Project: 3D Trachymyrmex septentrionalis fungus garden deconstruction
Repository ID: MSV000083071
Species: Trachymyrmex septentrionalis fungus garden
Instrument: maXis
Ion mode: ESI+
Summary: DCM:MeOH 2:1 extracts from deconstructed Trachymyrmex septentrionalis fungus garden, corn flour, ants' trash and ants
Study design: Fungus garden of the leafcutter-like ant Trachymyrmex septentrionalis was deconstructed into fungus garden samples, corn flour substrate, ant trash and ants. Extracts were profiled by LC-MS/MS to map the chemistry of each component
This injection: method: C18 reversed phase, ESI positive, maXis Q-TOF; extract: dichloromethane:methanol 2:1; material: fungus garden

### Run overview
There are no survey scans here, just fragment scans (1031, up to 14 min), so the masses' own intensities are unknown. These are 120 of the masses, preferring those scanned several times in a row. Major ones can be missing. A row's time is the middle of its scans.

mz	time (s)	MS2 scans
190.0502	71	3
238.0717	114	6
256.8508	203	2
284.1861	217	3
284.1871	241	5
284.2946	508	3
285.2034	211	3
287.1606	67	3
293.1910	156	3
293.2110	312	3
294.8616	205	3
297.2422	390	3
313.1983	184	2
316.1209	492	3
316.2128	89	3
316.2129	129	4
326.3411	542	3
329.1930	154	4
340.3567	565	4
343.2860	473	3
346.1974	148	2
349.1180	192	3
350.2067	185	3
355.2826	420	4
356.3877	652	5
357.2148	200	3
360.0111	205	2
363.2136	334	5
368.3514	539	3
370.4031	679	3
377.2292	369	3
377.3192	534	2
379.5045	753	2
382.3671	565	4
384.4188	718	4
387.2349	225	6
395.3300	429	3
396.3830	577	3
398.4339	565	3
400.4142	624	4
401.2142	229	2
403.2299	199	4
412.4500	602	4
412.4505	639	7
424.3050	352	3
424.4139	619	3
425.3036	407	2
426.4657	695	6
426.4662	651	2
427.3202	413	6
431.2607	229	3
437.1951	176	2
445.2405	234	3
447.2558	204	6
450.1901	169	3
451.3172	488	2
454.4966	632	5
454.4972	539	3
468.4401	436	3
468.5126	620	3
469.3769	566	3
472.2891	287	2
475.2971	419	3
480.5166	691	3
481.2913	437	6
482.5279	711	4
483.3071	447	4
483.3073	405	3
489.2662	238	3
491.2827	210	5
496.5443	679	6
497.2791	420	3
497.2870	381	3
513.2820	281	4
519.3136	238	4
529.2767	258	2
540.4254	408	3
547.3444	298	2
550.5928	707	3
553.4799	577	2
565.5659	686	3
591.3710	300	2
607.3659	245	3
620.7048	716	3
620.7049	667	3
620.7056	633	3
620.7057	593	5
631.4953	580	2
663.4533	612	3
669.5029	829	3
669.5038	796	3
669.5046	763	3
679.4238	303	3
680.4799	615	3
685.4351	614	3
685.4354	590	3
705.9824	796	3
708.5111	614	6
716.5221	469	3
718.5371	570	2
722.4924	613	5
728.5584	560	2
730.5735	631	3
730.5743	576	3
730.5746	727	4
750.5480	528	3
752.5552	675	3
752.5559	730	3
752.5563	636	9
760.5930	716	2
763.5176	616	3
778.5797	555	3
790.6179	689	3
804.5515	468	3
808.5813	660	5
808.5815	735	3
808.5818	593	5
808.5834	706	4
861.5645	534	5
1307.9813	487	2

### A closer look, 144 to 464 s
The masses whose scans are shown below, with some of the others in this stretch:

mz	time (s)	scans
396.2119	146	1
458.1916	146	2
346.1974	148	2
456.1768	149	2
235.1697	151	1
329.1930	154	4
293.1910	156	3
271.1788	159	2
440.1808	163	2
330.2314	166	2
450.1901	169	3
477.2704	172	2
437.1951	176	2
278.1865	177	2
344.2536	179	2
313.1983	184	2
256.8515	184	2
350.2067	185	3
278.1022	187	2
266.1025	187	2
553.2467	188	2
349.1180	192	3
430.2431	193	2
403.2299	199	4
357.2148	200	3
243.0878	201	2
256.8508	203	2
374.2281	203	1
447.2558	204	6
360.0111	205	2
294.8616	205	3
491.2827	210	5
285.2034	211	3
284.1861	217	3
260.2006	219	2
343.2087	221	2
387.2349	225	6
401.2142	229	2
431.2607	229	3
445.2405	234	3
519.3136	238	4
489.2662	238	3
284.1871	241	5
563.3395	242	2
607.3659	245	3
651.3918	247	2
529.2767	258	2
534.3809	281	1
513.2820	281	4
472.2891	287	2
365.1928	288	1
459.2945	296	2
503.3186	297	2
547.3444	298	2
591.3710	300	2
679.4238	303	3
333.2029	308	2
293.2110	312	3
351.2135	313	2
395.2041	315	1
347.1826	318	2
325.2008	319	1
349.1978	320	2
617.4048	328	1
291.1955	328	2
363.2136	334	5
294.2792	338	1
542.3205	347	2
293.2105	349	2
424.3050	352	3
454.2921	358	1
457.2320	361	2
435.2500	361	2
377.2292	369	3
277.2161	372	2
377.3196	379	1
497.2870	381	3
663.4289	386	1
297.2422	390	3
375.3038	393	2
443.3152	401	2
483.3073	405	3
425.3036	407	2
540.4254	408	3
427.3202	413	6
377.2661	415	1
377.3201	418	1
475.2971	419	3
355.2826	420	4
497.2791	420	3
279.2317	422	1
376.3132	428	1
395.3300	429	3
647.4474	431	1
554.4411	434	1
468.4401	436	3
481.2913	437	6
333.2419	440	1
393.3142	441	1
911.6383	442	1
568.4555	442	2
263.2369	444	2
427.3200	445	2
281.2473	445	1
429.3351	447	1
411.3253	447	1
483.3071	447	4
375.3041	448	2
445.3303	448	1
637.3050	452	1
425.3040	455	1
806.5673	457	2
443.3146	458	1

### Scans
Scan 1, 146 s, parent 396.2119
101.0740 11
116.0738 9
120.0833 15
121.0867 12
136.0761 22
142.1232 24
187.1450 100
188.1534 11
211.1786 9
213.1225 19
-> Ion formula probably C19H30N3O6+.
Peak assignments:
m/z 121.0867 C5H13O3+
m/z 136.0761 C8H10NO+
m/z 142.1232 C8H16NO+
m/z 187.1450 C9H19N2O2+
Chance of each structure for C19H29N3O6 [M+H]+:
Thr-Ile-Tyr, CCC(C)C(NC(=O)C(N)C(C)O)C(=O)NC(Cc1ccc(O)cc1)C(=O)O (0.29)
Thr-Leu-Tyr, CC(C)CC(NC(=O)C(N)C(C)O)C(=O)NC(Cc1ccc(O)cc1)C(=O)O (0.06)
not listed (0.65)

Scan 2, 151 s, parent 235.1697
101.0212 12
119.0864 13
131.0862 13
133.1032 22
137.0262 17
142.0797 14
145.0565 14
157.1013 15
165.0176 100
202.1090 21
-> Ion C15H23O2+, likely [M+H]+ of C15H22O2; structure open. Much of the strong signal is not assigned to this ion.

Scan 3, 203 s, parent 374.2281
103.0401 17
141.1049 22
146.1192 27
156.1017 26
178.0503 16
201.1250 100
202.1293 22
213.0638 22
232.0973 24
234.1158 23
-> Ion formula probably C17H32N3O6+.
Peak assignments:
m/z 103.0401 C4H7O3+
m/z 156.1017 C8H14NO2+
m/z 178.0503 C9H8NO3+
m/z 201.1250 C9H17N2O3+ loss of C8H15NO3
m/z 213.0638 C9H11NO5+•

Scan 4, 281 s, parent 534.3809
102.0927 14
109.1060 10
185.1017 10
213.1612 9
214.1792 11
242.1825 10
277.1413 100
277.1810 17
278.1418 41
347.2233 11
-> Small ions: 102.0927 C5H12NO+. No formula scored well. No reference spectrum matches.

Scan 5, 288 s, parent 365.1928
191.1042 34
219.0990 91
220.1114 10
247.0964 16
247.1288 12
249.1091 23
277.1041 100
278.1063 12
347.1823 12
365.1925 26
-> Losses from the precursor: H2O to 347.1823. No formula scored well. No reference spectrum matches.

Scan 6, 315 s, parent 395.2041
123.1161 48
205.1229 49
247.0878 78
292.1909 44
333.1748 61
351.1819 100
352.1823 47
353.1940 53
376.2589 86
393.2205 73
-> Losses from the precursor: C2H2O to 353.1940. No formula scored well. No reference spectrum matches.

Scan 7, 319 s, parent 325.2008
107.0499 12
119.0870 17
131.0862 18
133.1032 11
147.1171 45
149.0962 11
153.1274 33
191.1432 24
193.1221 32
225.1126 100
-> Ion C18H29O5+, likely [M+H]+ of C18H28O5; structure open.
Peak assignments:
m/z 107.0499 C7H7O+
m/z 119.0870 C9H11+
m/z 131.0862 C10H11+ loss of C8H18O5
m/z 147.1171 C11H15+ loss of C7H14O5
m/z 149.0962 C10H13O+ loss of C8H16O4
m/z 153.1274 C10H17O+ loss of C8H12O4
m/z 191.1432 C13H19O+ loss of C5H10O4
m/z 193.1221 C12H17O2+ loss of C6H12O3
m/z 225.1126 C12H17O4+ loss of C6H12O

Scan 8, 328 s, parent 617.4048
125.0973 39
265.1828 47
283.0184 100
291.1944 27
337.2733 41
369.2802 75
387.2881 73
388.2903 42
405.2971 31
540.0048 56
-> Ion formula probably C36H57O8+. This ion alone may not settle the call.

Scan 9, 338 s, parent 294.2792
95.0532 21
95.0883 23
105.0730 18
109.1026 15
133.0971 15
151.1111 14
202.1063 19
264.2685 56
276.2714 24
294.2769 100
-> Losses from the precursor: CH2O to 264.2685. Small ions: 109.1026 C8H13+. No formula scored well. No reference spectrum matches.

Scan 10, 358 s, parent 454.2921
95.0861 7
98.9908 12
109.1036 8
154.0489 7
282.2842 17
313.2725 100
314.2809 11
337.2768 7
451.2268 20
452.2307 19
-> [M+H]+ of LPE 16:0, C21H44NO7P (rule-based lipid annotation).
Peak assignments:
m/z 95.0861 C7H11+

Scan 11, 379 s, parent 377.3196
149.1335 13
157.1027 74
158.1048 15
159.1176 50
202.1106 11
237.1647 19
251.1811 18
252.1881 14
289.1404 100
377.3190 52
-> Small ions: 159.1176 C12H15+, 157.1027 C12H13+, 149.1335 C11H17+. No formula scored well. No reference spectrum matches.

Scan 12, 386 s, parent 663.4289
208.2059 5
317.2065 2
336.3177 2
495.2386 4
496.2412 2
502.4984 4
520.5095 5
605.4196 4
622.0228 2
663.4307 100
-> No formula scored well. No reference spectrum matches.

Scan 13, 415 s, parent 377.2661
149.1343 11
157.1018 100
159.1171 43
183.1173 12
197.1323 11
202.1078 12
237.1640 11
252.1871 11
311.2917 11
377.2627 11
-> Probably MG 18:2, C21H38O4, as [M+Na]+. This ion alone may not settle the call.
Peak assignments:
m/z 157.1018 C12H13+
m/z 159.1171 C12H15+
m/z 183.1173 C14H15+
m/z 197.1323 C15H17+

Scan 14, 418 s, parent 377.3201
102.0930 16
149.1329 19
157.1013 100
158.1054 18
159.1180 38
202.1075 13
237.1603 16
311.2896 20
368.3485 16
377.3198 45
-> Ion formula probably C28H41+. This scan alone may not settle the call.
Peak assignments:
m/z 149.1329 C11H17+
m/z 157.1013 C12H13+
m/z 159.1180 C12H15+
m/z 377.3198 precursor

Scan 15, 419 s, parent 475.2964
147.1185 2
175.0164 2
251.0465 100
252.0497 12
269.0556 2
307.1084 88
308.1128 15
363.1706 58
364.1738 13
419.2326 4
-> Ion C28H44O4P+, likely [M+H]+ of C28H43O4P; structure open. Class: Organic phosphoric acids and derivatives.
Peak assignments:
m/z 251.0465 C12H12O4P+
m/z 307.1084 C16H20O4P+ loss of C12H24

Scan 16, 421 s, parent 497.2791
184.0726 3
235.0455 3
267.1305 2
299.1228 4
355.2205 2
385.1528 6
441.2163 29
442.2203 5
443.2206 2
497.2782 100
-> Appears at about the same time as scan 15, and the two masses fit one molecule, C28H43O4P, as [M+H]+ there and [M+Na]+ here. Without that clue: [M+H]+ of C24H40N4O5S; best candidate, uncertain: Cc1c(C)c(S(=O)(=O)NC(N)=NCCCC(N)C(=O)OC(C)(C)C)c(C)c2c1OC(C)(C)CC2. This scan alone may not settle the call.
Peak assignments:
m/z 355.2205 C22H31N2S+
m/z 385.1528 C16H25N4O5S+ loss of C8H16
m/z 441.2163 C20H33N4O5S+ loss of C4H8
m/z 497.2782 precursor
Chance of each structure for C24H40N4O5S [M+H]+:
Cc1c(C)c(S(=O)(=O)NC(N)=NCCCC(N)C(=O)OC(C)(C)C)c(C)c2c1OC(C)(C)CC2 (0.54)
not listed (0.46)

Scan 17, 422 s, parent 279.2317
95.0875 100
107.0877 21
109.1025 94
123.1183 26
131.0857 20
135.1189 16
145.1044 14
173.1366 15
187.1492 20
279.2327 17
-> Composition C18H31O2+; not identified further. This scan alone may not settle the call. Much of the strong signal is not assigned to this ion.

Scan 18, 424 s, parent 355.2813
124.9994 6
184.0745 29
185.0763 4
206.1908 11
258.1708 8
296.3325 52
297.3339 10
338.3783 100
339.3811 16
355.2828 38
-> Elutes with scan 13, and the two masses fit one molecule, C21H38O4, as [M+Na]+ there and [M+H]+ here. The ion is then C21H39O4+.

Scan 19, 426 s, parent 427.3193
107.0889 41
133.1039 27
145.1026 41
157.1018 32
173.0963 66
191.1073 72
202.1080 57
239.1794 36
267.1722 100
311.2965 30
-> Composition C28H43O3+; not identified further.

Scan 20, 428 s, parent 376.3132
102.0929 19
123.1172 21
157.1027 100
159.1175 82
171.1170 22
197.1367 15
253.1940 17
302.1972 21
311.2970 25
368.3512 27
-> Small ions: 171.1170 C13H15+, 159.1175 C12H15+, 157.1027 C12H13+, 123.1172 C9H15+. No formula scored well. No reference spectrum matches.

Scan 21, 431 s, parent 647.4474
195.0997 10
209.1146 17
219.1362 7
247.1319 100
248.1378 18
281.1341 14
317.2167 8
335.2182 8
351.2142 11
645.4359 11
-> Ion formula probably C36H64NaO8+. The call may need more than this one scan.
Peak assignments:
m/z 195.0997 C9H16NaO3+
m/z 209.1146 C10H18NaO3+
m/z 219.1362 C12H20NaO2+
m/z 247.1319 C13H20NaO3+
m/z 335.2182 C18H32NaO4+

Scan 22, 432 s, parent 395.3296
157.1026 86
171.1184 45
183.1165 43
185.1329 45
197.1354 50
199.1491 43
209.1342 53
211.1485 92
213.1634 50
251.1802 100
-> Composition C28H43O+; not identified further. Class: Steroids and steroid derivatives.
Peak assignments:
m/z 157.1026 C12H13+
m/z 171.1184 C13H15+
m/z 183.1165 C14H15+
m/z 185.1329 C14H17+
m/z 199.1491 C15H19+ loss of C13H24O
m/z 209.1342 C16H17+ loss of C12H26O
m/z 211.1485 C16H19+ loss of C12H24O
m/z 213.1634 C16H21+ loss of C12H22O
m/z 251.1802 C19H23+ loss of C9H20O

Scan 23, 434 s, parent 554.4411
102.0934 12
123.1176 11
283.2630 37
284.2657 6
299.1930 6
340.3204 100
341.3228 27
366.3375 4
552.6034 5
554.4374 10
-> Composition C32H60NO6+; not identified further. Class: Fatty Acyls.
Peak assignments:
m/z 123.1176 C9H15+
m/z 283.2630 C18H35O2+
m/z 340.3204 C21H42NO2+
m/z 366.3375 C23H44NO2+ loss of C9H16O4
m/z 554.4374 precursor

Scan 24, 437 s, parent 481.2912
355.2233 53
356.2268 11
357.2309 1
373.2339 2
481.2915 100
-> Ion C28H42NaO5+, likely [M+Na]+ of C28H42O5; structure open. This scan alone may not settle the call.
Peak assignments:
m/z 355.2233 C21H32NaO3+ loss of C7H10O2
m/z 481.2915 precursor
Chance of each structure for C28H42O5 [M+Na]+:
Chaxine B, CC(C)C(C)C=CC(C)C1CCC2C(=CC(=O)OC3(C)CCC(O)CC3=O)C(=O)CCC21C (0.29)
not listed (0.71)

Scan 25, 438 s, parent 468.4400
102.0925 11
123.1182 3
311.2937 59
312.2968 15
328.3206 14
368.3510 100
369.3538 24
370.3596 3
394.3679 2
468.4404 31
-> Composition C29H58NO3+; not identified further.

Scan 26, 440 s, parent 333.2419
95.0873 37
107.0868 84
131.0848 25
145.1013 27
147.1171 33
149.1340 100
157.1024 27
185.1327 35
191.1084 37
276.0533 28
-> Ion C21H33O3+, likely [M+H]+ of C21H32O3; structure open.
Peak assignments:
m/z 107.0868 C8H11+
m/z 145.1013 C11H13+ loss of C10H20O3
m/z 147.1171 C11H15+ loss of C10H18O3
m/z 149.1340 C11H17+ loss of C10H16O3
m/z 157.1024 C12H13+ loss of C9H20O3
m/z 185.1327 C14H17+ loss of C7H16O3
m/z 191.1084 C12H15O2+ loss of C9H18O
Chance of each structure for C21H32O3 [M+H]+:
Demethylincisterol A3, CC(C)C(C)C=CC(C)C1CCC2C3=CC(=O)OC3(O)CCC21C (0.24)
Camphosterol A, CC(C=CC(C)C1CCC2C3=CC(=O)OC3CCC21C)C(C)CO (0.05)
not listed (0.71)

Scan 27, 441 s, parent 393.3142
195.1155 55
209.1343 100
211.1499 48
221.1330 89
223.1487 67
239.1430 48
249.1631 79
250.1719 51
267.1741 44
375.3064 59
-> Ion formula probably C28H41O+.
Peak assignments:
m/z 209.1343 C16H17+ loss of C12H24O
m/z 211.1499 C16H19+ loss of C12H22O
m/z 221.1330 C17H17+ loss of C11H24O
m/z 223.1487 C17H19+ loss of C11H22O
m/z 239.1430 C17H19O+ loss of C11H22
m/z 249.1631 C19H21+ loss of C9H20O
m/z 250.1719 C19H22+•
m/z 267.1741 C19H23O+ loss of C9H18
m/z 375.3064 C28H39+ loss of H2O

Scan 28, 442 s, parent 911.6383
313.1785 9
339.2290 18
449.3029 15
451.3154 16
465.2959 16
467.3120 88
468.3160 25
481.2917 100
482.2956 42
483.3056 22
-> Ion formula probably C56H88NaO8+.
Peak assignments:
m/z 313.1785 C18H26NaO3+
m/z 339.2290 C21H32NaO2+
m/z 449.3029 C28H42NaO3+
m/z 467.3120 C28H44NaO4+

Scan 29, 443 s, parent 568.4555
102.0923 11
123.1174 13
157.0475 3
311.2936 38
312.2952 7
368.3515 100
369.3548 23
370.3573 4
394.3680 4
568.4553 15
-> Ion C33H62NO6+, likely [M+H]+ of C33H61NO6; structure open.
Peak assignments:
m/z 102.0923 C5H12NO+
m/z 123.1174 C9H15+
m/z 311.2936 C20H39O2+
m/z 368.3515 C23H46NO2+
m/z 394.3680 C25H48NO2+ loss of C8H14O4
m/z 568.4553 precursor
Chance of each structure for C33H61NO6 [M+H]+:
CCCCCCCCCCCCCCCCCC(=O)OCCN1C(C)(C)CC(OC(=O)CCC(=O)O)CC1(C)C (in silico) (0.21)
not listed (0.79)

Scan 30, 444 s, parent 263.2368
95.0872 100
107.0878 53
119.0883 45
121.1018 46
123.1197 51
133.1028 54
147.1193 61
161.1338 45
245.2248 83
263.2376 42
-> Composition C18H31O+; not identified further. This scan alone may not settle the call.

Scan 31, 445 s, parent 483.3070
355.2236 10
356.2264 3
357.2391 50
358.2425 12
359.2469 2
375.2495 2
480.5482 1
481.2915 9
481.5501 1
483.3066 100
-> Ion formula probably C28H44NaO5+.
Peak assignments:
m/z 355.2236 C21H32NaO3+ loss of C7H12O2
m/z 357.2391 C21H34NaO3+ loss of C7H10O2
m/z 375.2495 C21H36NaO4+ loss of C7H8O
m/z 483.3066 precursor
Chance of each structure for C28H44O5 [M+Na]+:
Chaxine D, CC(C)C(C)CCC(C)C1CCC2C(=CC(=O)OC3(C)CCC(O)CC3=O)C(=O)CCC21C (0.23)
not listed (0.77)

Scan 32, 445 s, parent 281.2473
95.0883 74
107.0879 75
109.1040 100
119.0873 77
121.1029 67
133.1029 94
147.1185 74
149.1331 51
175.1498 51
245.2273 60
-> Composition C18H33O2+; not identified further. This ion alone may not settle the call. Much of the strong signal is not assigned to this ion.

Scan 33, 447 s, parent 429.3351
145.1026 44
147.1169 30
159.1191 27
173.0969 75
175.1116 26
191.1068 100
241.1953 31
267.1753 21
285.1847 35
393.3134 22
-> Composition C28H45O3+; not identified further.
Peak assignments:
m/z 145.1026 C11H13+
m/z 147.1169 C11H15+
m/z 173.0969 C12H13O+
m/z 175.1116 C12H15O+
m/z 191.1068 C12H15O2+
m/z 241.1953 C18H25+ loss of C10H20O3
m/z 285.1847 C19H25O2+ loss of C9H20O

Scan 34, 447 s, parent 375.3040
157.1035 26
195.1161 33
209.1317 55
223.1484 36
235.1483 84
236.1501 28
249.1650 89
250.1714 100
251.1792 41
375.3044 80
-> Ion formula probably C28H39+. This scan alone may not settle the call.
Peak assignments:
m/z 223.1484 C17H19+ loss of C11H20
m/z 235.1483 C18H19+ loss of C10H20
m/z 249.1650 C19H21+ loss of C9H18
m/z 250.1714 C19H22+•
m/z 251.1792 C19H23+ loss of C9H16
m/z 375.3044 precursor

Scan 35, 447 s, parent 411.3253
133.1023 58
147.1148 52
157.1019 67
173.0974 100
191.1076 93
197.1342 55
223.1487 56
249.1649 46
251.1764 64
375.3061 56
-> Ion formula probably C28H43O2+. Class: Steroids and steroid derivatives.
Peak assignments:
m/z 133.1023 C10H13+
m/z 157.1019 C12H13+
m/z 173.0974 C12H13O+
m/z 191.1076 C12H15O2+
m/z 197.1342 C15H17+
m/z 223.1487 C17H19+ loss of C11H24O2
m/z 375.3061 C28H39+ loss of 2 H2O

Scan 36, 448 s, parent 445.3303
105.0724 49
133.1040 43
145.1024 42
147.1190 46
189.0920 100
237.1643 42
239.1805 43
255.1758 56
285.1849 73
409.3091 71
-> Ion formula probably C28H45O4+.

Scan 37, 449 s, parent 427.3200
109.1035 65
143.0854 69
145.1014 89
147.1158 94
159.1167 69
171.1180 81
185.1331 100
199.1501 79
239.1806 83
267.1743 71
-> Composition C28H43O3+; not identified further.
Peak assignments:
m/z 143.0854 C11H11+
m/z 145.1014 C11H13+
m/z 159.1167 C12H15+
m/z 171.1180 C13H15+
m/z 185.1331 C14H17+
m/z 199.1501 C15H19+
m/z 239.1806 C18H23+ loss of C10H20O3
m/z 267.1743 C19H23O+ loss of C9H20O2

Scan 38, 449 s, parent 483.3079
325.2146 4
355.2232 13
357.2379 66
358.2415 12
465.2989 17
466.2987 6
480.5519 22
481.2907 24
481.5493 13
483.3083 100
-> Ion formula probably C28H44NaO5+. This scan alone may not settle the call.

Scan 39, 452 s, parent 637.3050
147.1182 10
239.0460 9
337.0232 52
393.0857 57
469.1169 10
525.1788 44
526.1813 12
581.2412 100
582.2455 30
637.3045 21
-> Ion formula probably C33H51O8P2+.
Peak assignments:
m/z 147.1182 C11H15+
m/z 393.0857 C15H23O8P2+
m/z 469.1169 C21H27O8P2+ loss of C12H24
m/z 525.1788 C25H35O8P2+ loss of C8H16
m/z 581.2412 C29H43O8P2+ loss of C4H8
m/z 637.3045 precursor
Chance of each structure for C33H50O8P2 [M+H]+:
CC(C)(C)c1ccc(OP2(=O)OCC3(CO2)COP(=O)(Oc2ccc(C(C)(C)C)cc2C(C)(C)C)OC3)c(C(C)(C)C)c1 (0.47)
not listed (0.53)

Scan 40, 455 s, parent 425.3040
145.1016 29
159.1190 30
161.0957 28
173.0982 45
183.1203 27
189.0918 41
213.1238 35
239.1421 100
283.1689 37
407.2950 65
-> Ion formula probably C28H41O3+.

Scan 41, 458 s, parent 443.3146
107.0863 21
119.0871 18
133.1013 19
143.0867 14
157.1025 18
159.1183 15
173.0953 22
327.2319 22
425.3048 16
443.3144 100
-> Composition C28H43O4+; not identified further.
Peak assignments:
m/z 107.0863 C8H11+
m/z 119.0871 C9H11+
m/z 133.1013 C10H13+
m/z 143.0867 C11H11+
m/z 157.1025 C12H13+
m/z 159.1183 C12H15+
m/z 327.2319 C22H31O2+ loss of C6H12O2
m/z 425.3048 C28H41O3+ loss of H2O
m/z 443.3144 precursor

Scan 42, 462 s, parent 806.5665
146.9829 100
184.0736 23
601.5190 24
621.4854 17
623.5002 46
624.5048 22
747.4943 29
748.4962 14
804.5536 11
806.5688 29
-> Ion formula probably C44H82NNaO8P+. Class: Glycerophospholipids.
Peak assignments:
m/z 146.9829 C2H5NaO4P+
m/z 747.4943 C41H73NaO8P+ loss of C3H9N
m/z 806.5688 precursor

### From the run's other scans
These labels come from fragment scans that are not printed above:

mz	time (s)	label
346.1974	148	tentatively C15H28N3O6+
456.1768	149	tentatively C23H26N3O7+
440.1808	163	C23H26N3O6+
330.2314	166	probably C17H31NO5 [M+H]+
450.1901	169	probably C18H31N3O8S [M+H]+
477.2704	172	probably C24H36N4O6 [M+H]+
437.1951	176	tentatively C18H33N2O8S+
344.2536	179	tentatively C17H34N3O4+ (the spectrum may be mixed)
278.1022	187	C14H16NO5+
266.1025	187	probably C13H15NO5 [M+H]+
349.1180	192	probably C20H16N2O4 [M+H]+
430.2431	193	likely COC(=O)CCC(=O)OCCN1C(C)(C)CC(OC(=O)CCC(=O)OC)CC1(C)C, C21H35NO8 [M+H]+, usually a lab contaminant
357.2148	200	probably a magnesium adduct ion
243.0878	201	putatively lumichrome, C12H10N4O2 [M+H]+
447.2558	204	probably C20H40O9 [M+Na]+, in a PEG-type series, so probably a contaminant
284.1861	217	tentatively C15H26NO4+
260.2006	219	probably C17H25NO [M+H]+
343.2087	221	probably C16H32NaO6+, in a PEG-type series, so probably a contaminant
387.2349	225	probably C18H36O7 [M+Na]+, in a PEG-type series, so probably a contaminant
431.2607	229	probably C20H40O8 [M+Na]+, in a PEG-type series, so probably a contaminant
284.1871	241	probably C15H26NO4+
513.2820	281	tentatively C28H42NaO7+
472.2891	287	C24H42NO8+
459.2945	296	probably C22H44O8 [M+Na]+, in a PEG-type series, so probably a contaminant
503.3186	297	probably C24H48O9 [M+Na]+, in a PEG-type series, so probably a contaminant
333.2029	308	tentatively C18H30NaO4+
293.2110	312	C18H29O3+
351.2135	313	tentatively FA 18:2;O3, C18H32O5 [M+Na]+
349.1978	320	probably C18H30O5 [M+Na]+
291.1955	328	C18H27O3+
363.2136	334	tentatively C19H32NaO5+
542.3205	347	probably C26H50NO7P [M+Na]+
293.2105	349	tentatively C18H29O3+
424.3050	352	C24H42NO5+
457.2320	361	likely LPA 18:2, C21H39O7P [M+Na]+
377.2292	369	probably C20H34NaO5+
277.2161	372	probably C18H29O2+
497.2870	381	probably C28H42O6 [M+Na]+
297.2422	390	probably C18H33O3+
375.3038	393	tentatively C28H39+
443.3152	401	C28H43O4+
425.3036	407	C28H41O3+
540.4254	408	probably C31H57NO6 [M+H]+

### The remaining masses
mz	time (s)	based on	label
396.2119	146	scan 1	tentatively C19H30N3O6+
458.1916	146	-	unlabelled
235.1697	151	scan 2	probably C15H22O2 [M+H]+ (the spectrum may be mixed)
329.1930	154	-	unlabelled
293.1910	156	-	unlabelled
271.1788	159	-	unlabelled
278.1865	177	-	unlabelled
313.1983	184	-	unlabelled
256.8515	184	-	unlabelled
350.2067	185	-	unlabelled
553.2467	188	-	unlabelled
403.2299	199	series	probably a PEG-type polymer or detergent, in a series 44.026 Da apart in neutral mass
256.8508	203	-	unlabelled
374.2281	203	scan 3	tentatively C17H32N3O6+
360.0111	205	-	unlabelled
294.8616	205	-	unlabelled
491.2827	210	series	probably a PEG-type polymer or detergent, in a series 44.026 Da apart in neutral mass
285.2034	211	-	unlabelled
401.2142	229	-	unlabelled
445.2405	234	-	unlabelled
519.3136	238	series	probably a PEG-type polymer or detergent, in a series 44.026 Da apart in neutral mass
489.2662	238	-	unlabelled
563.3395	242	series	probably a PEG-type polymer or detergent, in a series 44.026 Da apart in neutral mass
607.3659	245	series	probably a PEG-type polymer or detergent, in a series 44.026 Da apart in neutral mass
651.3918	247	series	probably a PEG-type polymer or detergent, in a series 44.026 Da apart in neutral mass
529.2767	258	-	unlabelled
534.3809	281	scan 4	unlabelled
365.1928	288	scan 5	unlabelled
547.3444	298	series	probably a PEG-type polymer or detergent, in a series 44.026 Da apart in neutral mass
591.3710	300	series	probably a PEG-type polymer or detergent, in a series 44.026 Da apart in neutral mass
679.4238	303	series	probably a PEG-type polymer or detergent, in a series 44.026 Da apart in neutral mass
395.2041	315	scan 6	unlabelled
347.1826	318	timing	probably [M+Na]+ of the molecule that gives 325.2008 (C18H28O5)
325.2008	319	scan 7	probably C18H28O5 [M+H]+
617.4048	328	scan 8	tentatively C36H57O8+
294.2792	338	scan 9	unlabelled
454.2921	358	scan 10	LPE 16:0, C21H44NO7P [M+H]+
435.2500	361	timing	probably [M+H]+ of the molecule that gives 457.2320 (likely LPA 18:2)
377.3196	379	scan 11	unlabelled
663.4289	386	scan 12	unlabelled
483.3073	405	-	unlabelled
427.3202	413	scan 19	probably C28H43O3+
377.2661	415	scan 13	likely MG 18:2, C21H38O4 [M+Na]+
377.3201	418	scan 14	tentatively C28H41+
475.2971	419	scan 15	probably C28H43O4P [M+H]+
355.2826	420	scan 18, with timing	probably [M+H]+ of the molecule that gives 377.2661 (likely MG 18:2)
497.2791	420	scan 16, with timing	tentatively Cc1c(C)c(S(=O)(=O)NC(N)=NCCCC(N)C(=O)OC(C)(C)C)c(C)c2c1OC(C)(C)CC2, C24H40N4O5S [M+H]+, though it may just be [M+Na]+ of the molecule that gives 475.2971 (C28H43O4P)
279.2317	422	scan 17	probably C18H31O2+ (the spectrum may be mixed)
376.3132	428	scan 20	unlabelled
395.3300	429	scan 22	C28H43O+
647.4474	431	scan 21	tentatively C36H64NaO8+
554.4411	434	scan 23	C32H60NO6+
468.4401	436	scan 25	probably C29H58NO3+
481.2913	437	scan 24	probably C28H42O5 [M+Na]+
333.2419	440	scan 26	probably C21H32O3 [M+H]+
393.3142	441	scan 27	tentatively C28H41O+
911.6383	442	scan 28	tentatively C56H88NaO8+
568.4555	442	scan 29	probably C33H61NO6 [M+H]+
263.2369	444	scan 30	probably C18H31O+
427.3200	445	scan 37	C28H43O3+
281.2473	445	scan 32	probably C18H33O2+ (the spectrum may be mixed)
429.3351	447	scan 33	C28H45O3+
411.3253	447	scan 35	tentatively C28H43O2+
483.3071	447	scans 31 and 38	tentatively C28H44NaO5+
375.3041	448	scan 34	tentatively C28H39+
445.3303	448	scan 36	tentatively C28H45O4+
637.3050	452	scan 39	tentatively C33H51O8P2+
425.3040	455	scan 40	tentatively C28H41O3+
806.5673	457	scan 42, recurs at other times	tentatively C44H82NNaO8P+ (perhaps background, or a peak's tail)
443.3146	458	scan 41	C28H43O4+

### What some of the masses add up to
- At 319 s, 2 masses probably come from one molecule, C18H28O5: 325.2008 [M+H]+ and 347.1826 [M+Na]+.
- At 361 s, 2 masses probably come from one molecule, likely LPA 18:2 (C21H39O7P): 457.2320 [M+Na]+ and 435.2500 [M+H]+.
- At 415 s, 2 masses probably come from one molecule, likely MG 18:2 (C21H38O4): 377.2661 [M+Na]+ and 355.2826 [M+H]+.